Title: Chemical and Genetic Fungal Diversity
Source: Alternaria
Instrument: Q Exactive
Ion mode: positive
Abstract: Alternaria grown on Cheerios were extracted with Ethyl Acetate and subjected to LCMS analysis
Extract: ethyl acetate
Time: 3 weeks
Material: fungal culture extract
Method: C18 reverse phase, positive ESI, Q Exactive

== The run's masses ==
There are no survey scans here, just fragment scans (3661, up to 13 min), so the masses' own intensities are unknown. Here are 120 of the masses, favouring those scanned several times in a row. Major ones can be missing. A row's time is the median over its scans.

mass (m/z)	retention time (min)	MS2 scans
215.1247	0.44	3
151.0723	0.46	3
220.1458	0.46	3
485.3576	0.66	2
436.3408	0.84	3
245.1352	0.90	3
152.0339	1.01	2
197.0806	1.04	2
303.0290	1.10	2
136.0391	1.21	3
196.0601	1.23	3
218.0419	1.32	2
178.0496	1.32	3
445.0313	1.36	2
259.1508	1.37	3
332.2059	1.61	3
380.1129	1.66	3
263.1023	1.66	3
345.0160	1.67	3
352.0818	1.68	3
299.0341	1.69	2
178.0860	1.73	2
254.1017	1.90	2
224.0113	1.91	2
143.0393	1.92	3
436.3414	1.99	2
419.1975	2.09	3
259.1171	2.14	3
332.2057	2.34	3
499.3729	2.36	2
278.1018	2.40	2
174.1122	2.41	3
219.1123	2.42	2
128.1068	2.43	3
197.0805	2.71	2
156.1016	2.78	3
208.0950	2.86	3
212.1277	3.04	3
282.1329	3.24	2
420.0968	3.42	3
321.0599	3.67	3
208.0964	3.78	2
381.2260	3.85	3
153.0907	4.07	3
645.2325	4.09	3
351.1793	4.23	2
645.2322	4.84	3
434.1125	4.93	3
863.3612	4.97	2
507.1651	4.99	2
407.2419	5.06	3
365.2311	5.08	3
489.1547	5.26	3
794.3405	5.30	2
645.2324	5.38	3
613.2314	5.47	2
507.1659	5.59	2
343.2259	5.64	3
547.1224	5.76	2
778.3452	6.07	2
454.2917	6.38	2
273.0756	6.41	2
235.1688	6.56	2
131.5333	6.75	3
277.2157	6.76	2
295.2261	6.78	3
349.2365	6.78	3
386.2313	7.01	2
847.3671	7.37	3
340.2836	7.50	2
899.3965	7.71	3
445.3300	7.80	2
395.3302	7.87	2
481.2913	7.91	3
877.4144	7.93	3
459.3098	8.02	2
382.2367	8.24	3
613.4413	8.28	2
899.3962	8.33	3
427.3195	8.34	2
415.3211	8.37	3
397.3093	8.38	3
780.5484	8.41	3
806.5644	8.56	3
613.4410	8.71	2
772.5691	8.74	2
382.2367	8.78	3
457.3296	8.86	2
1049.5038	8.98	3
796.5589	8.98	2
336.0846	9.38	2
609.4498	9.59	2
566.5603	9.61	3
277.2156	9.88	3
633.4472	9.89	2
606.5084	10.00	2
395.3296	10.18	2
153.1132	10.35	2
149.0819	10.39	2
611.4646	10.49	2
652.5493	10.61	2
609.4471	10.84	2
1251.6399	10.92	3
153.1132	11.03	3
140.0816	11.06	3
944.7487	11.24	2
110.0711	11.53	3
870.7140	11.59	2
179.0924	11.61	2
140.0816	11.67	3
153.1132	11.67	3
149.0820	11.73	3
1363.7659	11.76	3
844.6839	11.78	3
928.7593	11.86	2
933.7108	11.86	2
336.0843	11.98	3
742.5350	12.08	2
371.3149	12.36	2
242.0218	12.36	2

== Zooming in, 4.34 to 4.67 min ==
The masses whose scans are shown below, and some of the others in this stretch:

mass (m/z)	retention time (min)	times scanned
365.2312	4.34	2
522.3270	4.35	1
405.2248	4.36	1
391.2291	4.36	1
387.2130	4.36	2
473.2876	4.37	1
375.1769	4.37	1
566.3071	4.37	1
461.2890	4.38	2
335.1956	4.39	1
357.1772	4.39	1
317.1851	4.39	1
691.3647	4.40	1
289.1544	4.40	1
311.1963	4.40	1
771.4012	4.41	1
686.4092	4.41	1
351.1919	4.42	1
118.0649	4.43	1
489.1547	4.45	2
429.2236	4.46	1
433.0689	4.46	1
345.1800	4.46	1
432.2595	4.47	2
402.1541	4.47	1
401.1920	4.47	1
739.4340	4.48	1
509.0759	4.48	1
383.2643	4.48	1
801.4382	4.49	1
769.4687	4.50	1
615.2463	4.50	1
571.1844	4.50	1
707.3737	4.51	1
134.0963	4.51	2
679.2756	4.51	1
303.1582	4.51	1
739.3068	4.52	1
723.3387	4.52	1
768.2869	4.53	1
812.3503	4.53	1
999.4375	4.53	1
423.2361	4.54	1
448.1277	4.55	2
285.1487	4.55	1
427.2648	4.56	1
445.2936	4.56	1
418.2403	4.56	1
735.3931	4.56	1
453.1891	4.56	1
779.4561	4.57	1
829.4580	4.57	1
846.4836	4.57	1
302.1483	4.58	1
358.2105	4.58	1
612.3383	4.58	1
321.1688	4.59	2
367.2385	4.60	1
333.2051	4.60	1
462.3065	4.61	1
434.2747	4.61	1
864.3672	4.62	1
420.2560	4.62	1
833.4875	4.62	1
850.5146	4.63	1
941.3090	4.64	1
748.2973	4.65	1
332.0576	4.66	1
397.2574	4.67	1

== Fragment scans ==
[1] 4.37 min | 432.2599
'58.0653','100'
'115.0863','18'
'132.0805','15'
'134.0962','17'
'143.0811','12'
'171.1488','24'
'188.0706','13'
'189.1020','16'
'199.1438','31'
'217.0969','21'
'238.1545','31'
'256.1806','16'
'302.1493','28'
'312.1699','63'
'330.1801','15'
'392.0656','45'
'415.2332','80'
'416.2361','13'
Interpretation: [M+NH4]+ of C22H30N4O4: Tentoxin, CC(C)CC1NC(=O)C(C)N(C)C(=O)CNC(=O)C(=Cc2ccccc2)N(C)C1=O, or an isomer much like it. Likely class: Carboxylic acids and derivatives.
Fragment ions:
m/z 58.0653 C3H8N+
m/z 115.0863 C5H11N2O+
m/z 132.0805 C9H10N+
m/z 134.0962 C9H12N+
m/z 143.0811 C6H11N2O2+
m/z 171.1488 C9H19N2O+
m/z 188.0706 C11H10NO2+
m/z 189.1020 C11H13N2O+
m/z 199.1438 C10H19N2O2+
m/z 217.0969 C12H13N2O2+
m/z 238.1545 C12H20N3O2+
m/z 256.1806 C16H22N3+
m/z 302.1493 C16H20N3O3+
m/z 312.1699 C18H22N3O2+
m/z 330.1801 C18H24N3O3+
m/z 415.2332 C22H31N4O4+ (NH3 lost)
Chance of each structure for C22H30N4O4 [M+NH4]+:
Tentoxin, CC(C)CC1NC(=O)C(C)N(C)C(=O)CNC(=O)C(=Cc2ccccc2)N(C)C1=O, p=0.49
CC(C)CC1NC(=O)C(=Cc2ccccc2)N(C)C(=O)CNC(=O)C(C)N(C)C1=O, p=0.03
other, p=0.48

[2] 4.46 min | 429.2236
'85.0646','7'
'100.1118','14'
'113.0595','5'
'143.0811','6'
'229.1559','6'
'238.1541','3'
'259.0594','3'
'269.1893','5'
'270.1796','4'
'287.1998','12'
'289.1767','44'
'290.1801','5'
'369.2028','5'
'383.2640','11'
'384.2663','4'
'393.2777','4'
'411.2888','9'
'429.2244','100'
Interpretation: Ion C23H34NaO6+, likely [M+Na]+ of C23H34O6; structure open. A better scan would help confirm this.
Fragment ions:
m/z 85.0646 C5H9O+
m/z 113.0595 C6H9O2+
m/z 229.1559 C14H22NaO+
m/z 269.1893 C19H25O+
m/z 287.1998 C19H27O2+
m/z 289.1767 C16H26NaO3+
m/z 369.2028 C21H30NaO4+ (C2H4O2 lost)
m/z 429.2244 C23H34NaO6+ (precursor)

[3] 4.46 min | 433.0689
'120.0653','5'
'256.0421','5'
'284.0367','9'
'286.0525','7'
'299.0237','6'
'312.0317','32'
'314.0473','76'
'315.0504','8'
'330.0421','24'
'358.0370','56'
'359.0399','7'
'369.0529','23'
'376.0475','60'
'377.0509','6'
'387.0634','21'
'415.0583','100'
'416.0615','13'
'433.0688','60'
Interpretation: Probably not a sample metabolite as such: iron adduct ion, FeC18H21N2O7+.

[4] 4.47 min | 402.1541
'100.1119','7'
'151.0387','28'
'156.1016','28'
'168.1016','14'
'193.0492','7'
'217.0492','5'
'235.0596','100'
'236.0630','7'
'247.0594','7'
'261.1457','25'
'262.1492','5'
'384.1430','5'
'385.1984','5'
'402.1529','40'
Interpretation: Ion C21H24NO7+, likely [M+H]+ of C21H23NO7; structure open.
Fragment ions:
m/z 100.1119 C6H14N+
m/z 151.0387 C8H7O3+
m/z 156.1016 C8H14NO2+
m/z 168.1016 C9H14NO2+
m/z 193.0492 C10H9O4+
m/z 217.0492 C12H9O4+
m/z 235.0596 C12H11O5+
m/z 247.0594 C13H11O5+
m/z 384.1430 C21H22NO6+ (H2O lost)
m/z 402.1529 C21H24NO7+ (precursor)

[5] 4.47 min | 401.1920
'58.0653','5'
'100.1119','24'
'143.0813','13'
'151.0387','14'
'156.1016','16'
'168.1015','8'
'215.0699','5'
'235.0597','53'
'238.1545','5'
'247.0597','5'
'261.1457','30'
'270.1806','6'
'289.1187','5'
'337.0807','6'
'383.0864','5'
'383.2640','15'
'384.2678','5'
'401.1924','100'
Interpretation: Ion C21H30NaO6+, likely [M+Na]+ of C21H30O6; structure open.
Fragment ions:
m/z 151.0387 C8H7O3+
m/z 215.0699 C13H11O3+
m/z 235.0597 C12H11O5+
m/z 247.0597 C13H11O5+
m/z 261.1457 C14H22NaO3+
m/z 401.1924 C21H30NaO6+ (precursor)
Chance of each structure for C21H30O6 [M+Na]+:
C=CC1(C)C(C(C)(C)C(=O)O)CC(O)C2(C)OC3=C(CC12)C(=O)CC(C)O3, p=0.13
CC1CC(=O)C2=C(O1)OC1(C)C(O)CC3C(C)(C)C(O)CC(=O)C3(C)C1C2, p=0.03
other, p=0.84

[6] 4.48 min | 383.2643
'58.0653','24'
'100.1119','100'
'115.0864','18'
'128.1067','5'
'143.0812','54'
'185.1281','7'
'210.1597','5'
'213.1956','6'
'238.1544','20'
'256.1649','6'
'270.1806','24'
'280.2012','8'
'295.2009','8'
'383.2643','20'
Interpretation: Ion C19H35N4O4+, likely [M+H]+ of C19H34N4O4; structure open.
Fragment ions:
m/z 58.0653 C3H8N+
m/z 100.1119 C6H14N+
m/z 115.0864 C5H11N2O+
m/z 128.1067 C7H14NO+
m/z 143.0812 C6H11N2O2+
m/z 185.1281 C9H17N2O2+
m/z 210.1597 C11H20N3O+
m/z 213.1956 C12H25N2O+
m/z 238.1544 C12H20N3O2+
m/z 256.1649 C12H22N3O3+
m/z 270.1806 C13H24N3O3+
m/z 280.2012 C15H26N3O2+
m/z 295.2009 C16H27N2O3+ (C3H8N2O lost)
m/z 383.2643 C19H35N4O4+ (precursor)

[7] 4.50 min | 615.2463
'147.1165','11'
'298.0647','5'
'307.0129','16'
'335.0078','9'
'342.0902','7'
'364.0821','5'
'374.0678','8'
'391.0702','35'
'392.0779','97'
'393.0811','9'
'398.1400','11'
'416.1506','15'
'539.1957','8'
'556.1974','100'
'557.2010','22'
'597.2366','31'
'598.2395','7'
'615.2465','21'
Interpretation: Precursor loses H2O to 597.2366. By mass alone: 147.1165 C11H15+. Tentative formulas, best first: C30H39N4O8S+ 0.16; C38H35N2O6+ 0.15. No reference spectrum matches.

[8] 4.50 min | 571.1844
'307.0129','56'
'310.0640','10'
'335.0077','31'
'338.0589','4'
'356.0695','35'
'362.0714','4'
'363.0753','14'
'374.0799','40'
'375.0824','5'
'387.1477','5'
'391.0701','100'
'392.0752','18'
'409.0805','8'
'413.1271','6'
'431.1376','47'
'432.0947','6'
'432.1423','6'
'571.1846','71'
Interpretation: Tentative formulas, best first: C27H31N4O8S+ 0.36. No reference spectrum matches.

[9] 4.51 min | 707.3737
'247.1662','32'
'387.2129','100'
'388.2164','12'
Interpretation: Tentative formulas, best first: C39H56NaO10+ 0.27. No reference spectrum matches.

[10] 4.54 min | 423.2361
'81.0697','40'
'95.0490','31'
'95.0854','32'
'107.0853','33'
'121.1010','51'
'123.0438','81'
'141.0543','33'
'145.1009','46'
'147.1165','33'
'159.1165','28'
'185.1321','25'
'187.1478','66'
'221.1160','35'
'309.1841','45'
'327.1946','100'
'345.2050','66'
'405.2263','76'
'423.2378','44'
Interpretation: The ion is C23H35O7+.
Fragment ions:
m/z 81.0697 C6H9+
m/z 95.0490 C6H7O+
m/z 95.0854 C7H11+
m/z 107.0853 C8H11+
m/z 121.1010 C9H13+
m/z 123.0438 C7H7O2+
m/z 141.0543 C7H9O3+
m/z 145.1009 C11H13+
m/z 147.1165 C11H15+
m/z 159.1165 C12H15+
m/z 185.1321 C14H17+
m/z 187.1478 C14H19+
m/z 221.1160 C13H17O3+
m/z 309.1841 C21H25O2+
m/z 327.1946 C21H27O3+
m/z 345.2050 C21H29O4+ (C2H6O3 lost)
m/z 405.2263 C23H33O6+ (H2O lost)
m/z 423.2378 C23H35O7+ (precursor)

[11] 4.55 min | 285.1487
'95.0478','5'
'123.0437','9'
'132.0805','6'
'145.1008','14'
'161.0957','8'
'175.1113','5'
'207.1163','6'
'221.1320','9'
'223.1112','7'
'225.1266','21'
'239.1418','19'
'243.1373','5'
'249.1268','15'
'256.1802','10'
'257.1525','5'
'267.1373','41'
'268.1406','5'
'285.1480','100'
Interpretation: The ion is C18H21O3+.
Fragment ions:
m/z 123.0437 C7H7O2+
m/z 145.1008 C11H13+
m/z 161.0957 C11H13O+
m/z 175.1113 C12H15O+
m/z 207.1163 C16H15+ (C2H6O3 lost)
m/z 221.1320 C17H17+ (CH2O2 + H2O lost)
m/z 223.1112 C16H15O+ (C2H6O2 lost)
m/z 225.1266 C16H17O+ (C2H4O2 lost)
m/z 239.1418 C17H19O+ (CH2O2 lost)
m/z 243.1373 C16H19O2+ (C2H2O lost)
m/z 249.1268 C18H17O+ (2 H2O lost)
m/z 257.1525 C17H21O2+ (CO lost)
m/z 267.1373 C18H19O2+ (H2O lost)
m/z 285.1480 C18H21O3+ (precursor)

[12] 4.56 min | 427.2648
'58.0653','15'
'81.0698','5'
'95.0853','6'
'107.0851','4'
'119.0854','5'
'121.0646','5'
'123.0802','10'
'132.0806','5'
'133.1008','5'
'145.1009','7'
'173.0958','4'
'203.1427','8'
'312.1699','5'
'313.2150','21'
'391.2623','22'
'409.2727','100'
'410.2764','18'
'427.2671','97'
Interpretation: Best ion formula, uncertain: C21H40NaO7+. This ion alone may not settle the call.

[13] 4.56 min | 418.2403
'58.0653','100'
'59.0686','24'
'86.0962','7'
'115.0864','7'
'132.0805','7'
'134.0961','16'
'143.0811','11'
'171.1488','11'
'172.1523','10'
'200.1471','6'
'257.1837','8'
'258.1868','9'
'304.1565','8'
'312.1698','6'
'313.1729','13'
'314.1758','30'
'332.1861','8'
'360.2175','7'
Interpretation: By mass alone: 171.1488 C9H19N2O+, 143.0811 C6H11N2O2+, 134.0961 C9H12N+, 132.0805 C9H10N+, 115.0864 C5H11N2O+, 86.0962 C5H12N+, 58.0653 C3H8N+. No confident formula. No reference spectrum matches.

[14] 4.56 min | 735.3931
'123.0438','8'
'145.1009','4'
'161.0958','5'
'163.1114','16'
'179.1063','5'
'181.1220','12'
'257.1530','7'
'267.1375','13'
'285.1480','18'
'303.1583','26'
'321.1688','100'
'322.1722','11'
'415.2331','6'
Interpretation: Tentative formulas, best first: C39H59O13+ 0.79. The first would be C39H58O13 as [M+H]+. If C39H59O13+: assigned product ions: 415.2331 C21H35O8+, 321.1688 C18H25O5+, 303.1583 C18H23O4+, 285.1480 C18H21O3+, 267.1375 C18H19O2+, 257.1530 C17H21O2+, 181.1220 C11H17O2+, 179.1063 C11H15O2+, 163.1114 C11H15O+, 161.0958 C11H13O+, 145.1009 C11H13+, 123.0438 C7H7O2+. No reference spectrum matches.

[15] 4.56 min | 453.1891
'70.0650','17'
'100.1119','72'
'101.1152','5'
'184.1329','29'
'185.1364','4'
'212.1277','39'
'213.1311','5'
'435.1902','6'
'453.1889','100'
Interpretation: Tentative formulas, best first: C18H33N2O9S+ 0.70. If C18H33N2O9S+: assigned ions: 212.1277 C11H18NO3+, 184.1329 C10H18NO2+, 100.1119 C6H14N+, 70.0650 C4H8N+. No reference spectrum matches.

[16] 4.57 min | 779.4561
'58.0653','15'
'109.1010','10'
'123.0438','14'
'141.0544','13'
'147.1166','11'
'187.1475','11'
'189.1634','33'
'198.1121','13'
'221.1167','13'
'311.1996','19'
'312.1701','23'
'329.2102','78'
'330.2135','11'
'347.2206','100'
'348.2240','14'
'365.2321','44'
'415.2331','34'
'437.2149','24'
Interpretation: By mass alone: 147.1166 C11H15+, 141.0544 C7H9O3+, 123.0438 C7H7O2+, 109.1010 C8H13+, 58.0653 C3H8N+. No confident formula. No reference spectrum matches.

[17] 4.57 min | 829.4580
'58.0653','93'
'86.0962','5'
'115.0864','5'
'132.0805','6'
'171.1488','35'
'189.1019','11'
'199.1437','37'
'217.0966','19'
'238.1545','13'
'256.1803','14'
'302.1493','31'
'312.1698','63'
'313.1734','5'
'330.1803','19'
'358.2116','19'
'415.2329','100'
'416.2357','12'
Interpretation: Best ion formula, uncertain: C44H61N8O8+.
Fragment ions:
m/z 58.0653 C3H8N+
m/z 86.0962 C5H12N+
m/z 115.0864 C5H11N2O+
m/z 132.0805 C9H10N+
m/z 171.1488 C9H19N2O+
m/z 189.1019 C11H13N2O+
m/z 199.1437 C10H19N2O2+
m/z 217.0966 C12H13N2O2+
m/z 238.1545 C12H20N3O2+
m/z 256.1803 C16H22N3+
m/z 302.1493 C16H20N3O3+
m/z 312.1698 C18H22N3O2+
m/z 330.1803 C18H24N3O3+
m/z 358.2116 C20H28N3O3+

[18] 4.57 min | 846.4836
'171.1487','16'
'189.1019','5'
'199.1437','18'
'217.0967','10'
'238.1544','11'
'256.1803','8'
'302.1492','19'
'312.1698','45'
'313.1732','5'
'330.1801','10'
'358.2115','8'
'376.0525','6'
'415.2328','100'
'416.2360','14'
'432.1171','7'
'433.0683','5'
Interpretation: Likely Tentoxin, CC(C)CC1NC(=O)C(C)N(C)C(=O)CNC(=O)C(=Cc2ccccc2)N(C)C1=O or a close isomer (C22H30N4O4, [2M+NH4]+). This ion alone may not settle the call.
Fragment ions:
m/z 171.1487 C9H19N2O+
m/z 189.1019 C11H13N2O+
m/z 199.1437 C10H19N2O2+
m/z 217.0967 C12H13N2O2+
m/z 238.1544 C12H20N3O2+
m/z 256.1803 C16H22N3+
m/z 302.1492 C16H20N3O3+
m/z 312.1698 C18H22N3O2+
m/z 330.1801 C18H24N3O3+
m/z 358.2115 C20H28N3O3+

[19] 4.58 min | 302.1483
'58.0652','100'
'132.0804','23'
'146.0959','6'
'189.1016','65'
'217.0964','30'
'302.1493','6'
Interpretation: Ion C16H20N3O3+, likely [M+H]+ of C16H19N3O3; structure open.
Fragment ions:
m/z 58.0652 C3H8N+
m/z 132.0804 C9H10N+
m/z 146.0959 C10H12N+
m/z 189.1016 C11H13N2O+
m/z 217.0964 C12H13N2O2+ (C4H7NO lost)
m/z 302.1493 C16H20N3O3+ (precursor)
Chance of each structure for C16H19N3O3 [M+H]+:
CC1C(=O)N(C)C(=Cc2ccccc2)C(=O)NCC(=O)N1C (in silico), p=0.15
other, p=0.85

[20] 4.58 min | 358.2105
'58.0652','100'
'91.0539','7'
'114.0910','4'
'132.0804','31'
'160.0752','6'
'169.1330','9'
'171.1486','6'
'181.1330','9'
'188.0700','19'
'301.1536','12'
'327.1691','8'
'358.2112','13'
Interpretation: Best ion formula, uncertain: C20H28N3O3+.
Fragment ions:
m/z 58.0652 C3H8N+
m/z 91.0539 C7H7+
m/z 114.0910 C6H12NO+
m/z 132.0804 C9H10N+
m/z 160.0752 C10H10NO+
m/z 169.1330 C9H17N2O+
m/z 171.1486 C9H19N2O+
m/z 181.1330 C10H17N2O+
m/z 188.0700 C11H10NO2+
m/z 301.1536 C17H21N2O3+ (C3H7N lost)
m/z 327.1691 C19H23N2O3+ (CH5N lost)
m/z 358.2112 C20H28N3O3+ (precursor)

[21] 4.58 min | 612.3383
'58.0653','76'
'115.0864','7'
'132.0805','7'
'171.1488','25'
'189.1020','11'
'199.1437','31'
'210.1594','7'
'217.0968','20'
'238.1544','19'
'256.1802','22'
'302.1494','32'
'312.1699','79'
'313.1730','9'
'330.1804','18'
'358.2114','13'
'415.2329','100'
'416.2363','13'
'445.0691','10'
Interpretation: By mass alone: 171.1488 C9H19N2O+, 132.0805 C9H10N+, 115.0864 C5H11N2O+, 58.0653 C3H8N+. Tentative formulas, best first: C32H46N5O7+ 0.08. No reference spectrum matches.

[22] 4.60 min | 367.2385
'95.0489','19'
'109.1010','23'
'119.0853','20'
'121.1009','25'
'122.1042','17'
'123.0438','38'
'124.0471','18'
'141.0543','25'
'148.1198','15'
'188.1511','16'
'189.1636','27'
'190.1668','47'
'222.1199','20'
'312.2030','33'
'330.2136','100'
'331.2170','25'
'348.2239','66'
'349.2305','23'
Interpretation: By mass alone: 141.0543 C7H9O3+, 123.0438 C7H7O2+, 121.1009 C9H13+, 119.0853 C9H11+, 109.1010 C8H13+, 95.0489 C6H7O+. No confident formula. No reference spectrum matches.

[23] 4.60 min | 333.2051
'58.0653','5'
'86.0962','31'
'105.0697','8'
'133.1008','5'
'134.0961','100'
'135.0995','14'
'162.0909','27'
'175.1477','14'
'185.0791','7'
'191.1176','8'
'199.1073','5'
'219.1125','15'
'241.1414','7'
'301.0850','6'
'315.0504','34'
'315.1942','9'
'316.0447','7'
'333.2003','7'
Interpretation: By mass alone: 134.0961 C9H12N+, 133.1008 C10H13+, 105.0697 C8H9+, 86.0962 C5H12N+, 58.0653 C3H8N+. No confident formula. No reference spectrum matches.

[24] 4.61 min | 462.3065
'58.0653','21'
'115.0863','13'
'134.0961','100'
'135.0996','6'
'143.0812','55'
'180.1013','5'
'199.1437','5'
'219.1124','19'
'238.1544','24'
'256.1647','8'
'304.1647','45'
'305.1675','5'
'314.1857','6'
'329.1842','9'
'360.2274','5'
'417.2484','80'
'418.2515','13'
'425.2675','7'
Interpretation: Precursor loses C2H7N to 417.2484. By mass alone: 143.0812 C6H11N2O2+, 134.0961 C9H12N+, 115.0863 C5H11N2O+, 58.0653 C3H8N+. Tentative formulas, best first: C24H40N5O4+ 0.34. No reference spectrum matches.

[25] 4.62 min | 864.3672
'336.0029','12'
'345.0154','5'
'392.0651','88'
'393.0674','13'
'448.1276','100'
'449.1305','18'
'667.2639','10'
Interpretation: Best ion formula, uncertain: C48H54N3O12+. This ion alone may not settle the call.
Fragment ions:
m/z 448.1276 C27H18N3O4+
m/z 667.2639 C38H39N2O9+

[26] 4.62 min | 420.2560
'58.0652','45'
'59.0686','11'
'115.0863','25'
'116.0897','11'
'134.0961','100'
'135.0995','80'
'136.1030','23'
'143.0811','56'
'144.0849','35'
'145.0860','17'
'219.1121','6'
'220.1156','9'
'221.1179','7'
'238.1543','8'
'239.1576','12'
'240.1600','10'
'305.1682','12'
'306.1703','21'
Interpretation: By mass alone: 143.0811 C6H11N2O2+, 134.0961 C9H12N+, 115.0863 C5H11N2O+, 58.0652 C3H8N+. No confident formula. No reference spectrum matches.

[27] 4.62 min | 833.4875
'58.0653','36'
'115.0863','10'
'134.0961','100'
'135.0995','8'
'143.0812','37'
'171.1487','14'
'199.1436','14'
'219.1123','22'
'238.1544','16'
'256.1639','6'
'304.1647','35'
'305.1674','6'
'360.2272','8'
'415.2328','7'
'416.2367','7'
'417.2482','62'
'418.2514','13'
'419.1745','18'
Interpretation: Best ion formula, uncertain: C44H65N8O8+.
Fragment ions:
m/z 58.0653 C3H8N+
m/z 115.0863 C5H11N2O+
m/z 134.0961 C9H12N+
m/z 143.0812 C6H11N2O2+
m/z 171.1487 C9H19N2O+
m/z 199.1436 C10H19N2O2+
m/z 219.1123 C12H15N2O2+
m/z 238.1544 C12H20N3O2+
m/z 304.1647 C16H22N3O3+
m/z 360.2272 C20H30N3O3+
m/z 416.2367 C31H30N+
m/z 419.1745 C28H23N2O2+

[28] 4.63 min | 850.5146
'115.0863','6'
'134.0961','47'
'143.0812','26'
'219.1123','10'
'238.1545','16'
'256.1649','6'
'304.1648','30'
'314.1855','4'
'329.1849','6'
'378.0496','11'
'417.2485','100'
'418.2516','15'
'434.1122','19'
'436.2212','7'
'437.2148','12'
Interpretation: Ion C44H68N9O8+, likely [2M+NH4]+ of C22H32N4O4; structure open. Likely class: Carboxylic acids and derivatives. This ion alone may not settle the call.
Fragment ions:
m/z 115.0863 C5H11N2O+
m/z 134.0961 C9H12N+
m/z 143.0812 C6H11N2O2+
m/z 219.1123 C12H15N2O2+
m/z 238.1545 C12H20N3O2+
m/z 256.1649 C12H22N3O3+
m/z 304.1648 C16H22N3O3+
m/z 314.1855 C18H24N3O2+
m/z 329.1849 C19H25N2O3+
m/z 434.1122 C26H16N3O4+

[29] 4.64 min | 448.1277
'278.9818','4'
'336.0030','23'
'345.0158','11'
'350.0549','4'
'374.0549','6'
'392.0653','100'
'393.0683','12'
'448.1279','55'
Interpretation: Reads as metal adduct ion.

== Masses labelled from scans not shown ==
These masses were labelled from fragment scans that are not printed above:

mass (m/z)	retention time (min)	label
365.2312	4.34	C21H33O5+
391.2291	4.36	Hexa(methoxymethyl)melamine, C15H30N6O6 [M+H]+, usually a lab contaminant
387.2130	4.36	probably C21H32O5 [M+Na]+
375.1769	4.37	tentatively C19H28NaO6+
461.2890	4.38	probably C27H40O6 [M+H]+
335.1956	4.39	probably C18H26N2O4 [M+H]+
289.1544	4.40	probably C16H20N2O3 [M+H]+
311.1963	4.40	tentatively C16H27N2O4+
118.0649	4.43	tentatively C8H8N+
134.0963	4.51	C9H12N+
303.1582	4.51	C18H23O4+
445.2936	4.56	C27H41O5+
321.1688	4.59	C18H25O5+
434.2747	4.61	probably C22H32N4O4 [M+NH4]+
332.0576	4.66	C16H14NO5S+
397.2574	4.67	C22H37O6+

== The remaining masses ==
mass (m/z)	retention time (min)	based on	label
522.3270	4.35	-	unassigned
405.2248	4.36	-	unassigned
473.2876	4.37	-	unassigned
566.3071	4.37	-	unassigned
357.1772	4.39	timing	probably [M+Na]+ of the molecule that gives 335.1956 (C18H26N2O4)
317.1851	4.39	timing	probably [M+H-H2O]+ of the molecule that gives 335.1956 (C18H26N2O4)
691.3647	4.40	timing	probably [2M+Na]+ of the molecule that gives 335.1956 (C18H26N2O4)
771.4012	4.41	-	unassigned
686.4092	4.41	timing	probably [2M+NH4]+ of the molecule that gives 335.1956 (C18H26N2O4)
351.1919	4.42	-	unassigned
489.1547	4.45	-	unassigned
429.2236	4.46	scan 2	probably C23H34O6 [M+Na]+
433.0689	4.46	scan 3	probably an iron adduct ion
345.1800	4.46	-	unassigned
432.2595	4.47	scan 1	Tentoxin or an isomer, C22H30N4O4 [M+NH4]+
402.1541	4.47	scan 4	probably C21H23NO7 [M+H]+
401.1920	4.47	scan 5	probably C21H30O6 [M+Na]+
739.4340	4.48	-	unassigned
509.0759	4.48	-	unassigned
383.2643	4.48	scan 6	probably C19H34N4O4 [M+H]+
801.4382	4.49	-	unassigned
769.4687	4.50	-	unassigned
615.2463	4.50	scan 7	unassigned
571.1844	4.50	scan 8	unassigned
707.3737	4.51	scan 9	unassigned
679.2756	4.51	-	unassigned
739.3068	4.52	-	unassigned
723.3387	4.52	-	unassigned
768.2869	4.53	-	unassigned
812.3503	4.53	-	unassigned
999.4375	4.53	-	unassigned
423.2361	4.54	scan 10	C23H35O7+
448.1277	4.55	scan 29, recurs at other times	probably a metal adduct ion (perhaps background, or a peak's tail)
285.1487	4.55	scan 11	C18H21O3+
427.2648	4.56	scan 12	tentatively C21H40NaO7+
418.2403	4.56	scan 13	unassigned
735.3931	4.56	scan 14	unassigned
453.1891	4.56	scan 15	unassigned
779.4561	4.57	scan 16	unassigned
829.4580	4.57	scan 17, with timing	probably [2M+H]+ of the molecule that gives 846.4836 (likely Tentoxin or an isomer)
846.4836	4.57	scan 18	likely Tentoxin or an isomer, C22H30N4O4 [2M+NH4]+
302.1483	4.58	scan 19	probably C16H19N3O3 [M+H]+
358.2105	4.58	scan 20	tentatively C20H28N3O3+
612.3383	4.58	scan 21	unassigned
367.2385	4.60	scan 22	unassigned
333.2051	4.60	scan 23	unassigned
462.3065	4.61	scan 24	unassigned
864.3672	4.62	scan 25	tentatively C48H54N3O12+
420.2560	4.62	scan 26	unassigned
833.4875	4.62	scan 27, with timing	probably [2M+H]+ of the molecule that gives 434.2747 (C22H32N4O4)
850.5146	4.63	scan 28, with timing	probably [2M+NH4]+ of the molecule that gives 434.2747 (C22H32N4O4)
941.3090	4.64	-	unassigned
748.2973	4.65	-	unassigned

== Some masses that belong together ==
- At 4.39 min, 5 masses probably come from one molecule, C18H26N2O4: 335.1956 [M+H]+, 357.1772 [M+Na]+, 317.1851 [M+H-H2O]+, 691.3647 [2M+Na]+ and 686.4092 [2M+NH4]+.
- At 4.57 min, 2 masses probably come from one molecule, likely Tentoxin or an isomer (C22H30N4O4): 846.4836 [2M+NH4]+ and 829.4580 [2M+H]+.
- At 4.61 min, 3 masses probably come from one molecule, C22H32N4O4: 434.2747 [M+NH4]+, 833.4875 [2M+H]+ and 850.5146 [2M+NH4]+.